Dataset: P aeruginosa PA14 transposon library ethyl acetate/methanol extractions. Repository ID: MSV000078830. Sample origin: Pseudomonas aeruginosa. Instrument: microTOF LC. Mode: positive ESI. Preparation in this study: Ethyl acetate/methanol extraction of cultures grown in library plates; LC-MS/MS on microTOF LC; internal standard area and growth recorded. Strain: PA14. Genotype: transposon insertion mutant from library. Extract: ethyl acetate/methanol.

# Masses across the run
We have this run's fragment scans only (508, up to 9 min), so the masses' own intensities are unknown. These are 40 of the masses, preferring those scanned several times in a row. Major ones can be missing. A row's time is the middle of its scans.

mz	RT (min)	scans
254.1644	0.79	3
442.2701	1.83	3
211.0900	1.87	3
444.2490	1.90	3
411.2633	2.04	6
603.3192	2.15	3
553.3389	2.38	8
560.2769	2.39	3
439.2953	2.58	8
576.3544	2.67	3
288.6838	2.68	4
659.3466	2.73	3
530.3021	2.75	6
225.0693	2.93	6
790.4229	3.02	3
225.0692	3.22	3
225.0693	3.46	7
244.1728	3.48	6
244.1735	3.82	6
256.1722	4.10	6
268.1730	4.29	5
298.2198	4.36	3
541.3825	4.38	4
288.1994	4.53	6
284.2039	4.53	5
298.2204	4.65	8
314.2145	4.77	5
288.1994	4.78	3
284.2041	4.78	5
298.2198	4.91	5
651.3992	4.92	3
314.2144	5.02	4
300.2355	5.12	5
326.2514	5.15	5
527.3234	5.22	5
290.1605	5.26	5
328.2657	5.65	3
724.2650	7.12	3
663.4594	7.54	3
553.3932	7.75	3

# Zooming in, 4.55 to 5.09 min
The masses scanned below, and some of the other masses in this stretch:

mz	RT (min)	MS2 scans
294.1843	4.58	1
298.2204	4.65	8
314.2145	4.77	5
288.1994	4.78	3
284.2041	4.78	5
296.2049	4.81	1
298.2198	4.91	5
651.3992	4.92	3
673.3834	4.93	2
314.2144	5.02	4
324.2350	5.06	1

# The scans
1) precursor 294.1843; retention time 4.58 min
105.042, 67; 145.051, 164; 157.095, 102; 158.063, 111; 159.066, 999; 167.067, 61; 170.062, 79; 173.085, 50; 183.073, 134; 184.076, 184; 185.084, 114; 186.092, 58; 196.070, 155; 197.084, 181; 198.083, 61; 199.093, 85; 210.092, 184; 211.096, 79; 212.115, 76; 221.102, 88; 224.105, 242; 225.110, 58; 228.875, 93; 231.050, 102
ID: Likely formula C20H23NO ([M+H]+, ion C20H24NO+).
Peaks:
- 184.076 C12H10NO+
- 186.092 C12H12NO+
- 210.092 C14H12NO+ loss of C6H12
- 224.105 C15H14NO+ loss of C5H10

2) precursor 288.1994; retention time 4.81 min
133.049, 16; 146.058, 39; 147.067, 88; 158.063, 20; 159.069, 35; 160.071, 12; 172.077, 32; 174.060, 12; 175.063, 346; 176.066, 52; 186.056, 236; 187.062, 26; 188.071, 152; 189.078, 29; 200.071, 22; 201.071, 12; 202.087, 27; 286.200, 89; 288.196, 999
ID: Composition C18H26NO2+; not identified further. Class: Quinolines and derivatives.
Peaks:
- 146.058 C9H8NO+
- 172.077 C11H10NO+
- 188.071 C11H10NO2+
- 202.087 C12H12NO2+ loss of C6H14
- 288.196 precursor

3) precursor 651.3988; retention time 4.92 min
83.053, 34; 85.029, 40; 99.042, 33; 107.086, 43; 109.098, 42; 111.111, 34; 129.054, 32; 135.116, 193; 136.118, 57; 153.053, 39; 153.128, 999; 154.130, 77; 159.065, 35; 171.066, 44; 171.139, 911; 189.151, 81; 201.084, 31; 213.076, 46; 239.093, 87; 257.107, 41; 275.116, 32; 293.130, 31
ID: Composition C32H59O13+; not identified further. Class: Fatty Acyls.
Peaks:
- 85.029 C4H5O2+
- 107.086 C8H11+
- 135.116 C10H15+
- 153.128 C10H17O+
- 171.066 C8H11O4+
- 171.139 C10H19O2+
- 213.076 C10H13O5+
- 239.093 C12H15O5+

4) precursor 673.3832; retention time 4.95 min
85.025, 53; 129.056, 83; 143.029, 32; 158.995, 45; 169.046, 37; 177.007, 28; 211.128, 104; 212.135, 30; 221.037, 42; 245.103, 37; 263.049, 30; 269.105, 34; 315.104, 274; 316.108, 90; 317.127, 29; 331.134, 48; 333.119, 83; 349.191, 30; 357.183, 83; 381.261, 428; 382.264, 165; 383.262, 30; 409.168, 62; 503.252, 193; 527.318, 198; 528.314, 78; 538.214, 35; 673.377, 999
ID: [M+Na]+ of C32H58O13; a weak lead is Rha-Rha-C10-C10, CCCCCCCC(CC(=O)O)OC(=O)CC(CCCCCCC)OC1OC(C)C(O)C(O)C1OC1OC(C)C(O)C(O)C1O or something close to it. Class: Fatty Acyls.
Peaks:
- 85.025 C2H6NaO2+
- 129.056 C6H9O3+
- 169.046 C6H10NaO4+
- 211.128 C10H20NaO3+
- 245.103 C11H17O6+
- 269.105 C13H17O6+
- 383.262 C18H39O8+
- 527.318 C26H48NaO9+
- 673.377 precursor

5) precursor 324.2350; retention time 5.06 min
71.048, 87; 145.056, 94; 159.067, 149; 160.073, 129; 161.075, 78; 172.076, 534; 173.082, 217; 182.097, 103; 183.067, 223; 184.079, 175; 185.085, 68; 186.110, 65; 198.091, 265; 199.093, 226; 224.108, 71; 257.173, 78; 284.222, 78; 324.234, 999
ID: Composition C22H30NO+; not identified further. Class: Quinolines and derivatives.
Peaks:
- 71.048 C4H7O+
- 172.076 C11H10NO+
- 182.097 C13H12N+
- 198.091 C13H12NO+
- 224.108 C15H14NO+
- 324.234 precursor

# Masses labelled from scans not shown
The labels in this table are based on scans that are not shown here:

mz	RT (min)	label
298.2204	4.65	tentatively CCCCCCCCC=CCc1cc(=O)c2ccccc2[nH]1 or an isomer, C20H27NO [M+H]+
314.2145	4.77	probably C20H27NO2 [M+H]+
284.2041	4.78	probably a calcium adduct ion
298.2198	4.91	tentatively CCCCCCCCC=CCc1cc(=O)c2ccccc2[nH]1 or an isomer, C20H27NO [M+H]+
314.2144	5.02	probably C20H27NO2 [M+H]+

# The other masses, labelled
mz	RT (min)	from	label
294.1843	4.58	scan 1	probably C20H23NO [M+H]+
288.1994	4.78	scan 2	C18H26NO2+
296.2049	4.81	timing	probably [M+H-H2O]+ of the molecule that gives 314.2145 (C20H27NO2)
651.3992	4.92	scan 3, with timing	probably [M+H]+ of the molecule that gives 673.3834 (tentatively Rha-Rha-C10-C10 or an isomer)
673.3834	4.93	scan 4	tentatively Rha-Rha-C10-C10 or an isomer, C32H58O13 [M+Na]+
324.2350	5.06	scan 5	C22H30NO+

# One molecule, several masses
- At 4.77 min, 2 masses probably come from one molecule, C20H27NO2: 314.2145 [M+H]+ and 296.2049 [M+H-H2O]+.
- At 4.93 min, 2 masses probably come from one molecule, tentatively Rha-Rha-C10-C10 or an isomer (C32H58O13): 673.3834 [M+Na]+ and 651.3992 [M+H]+.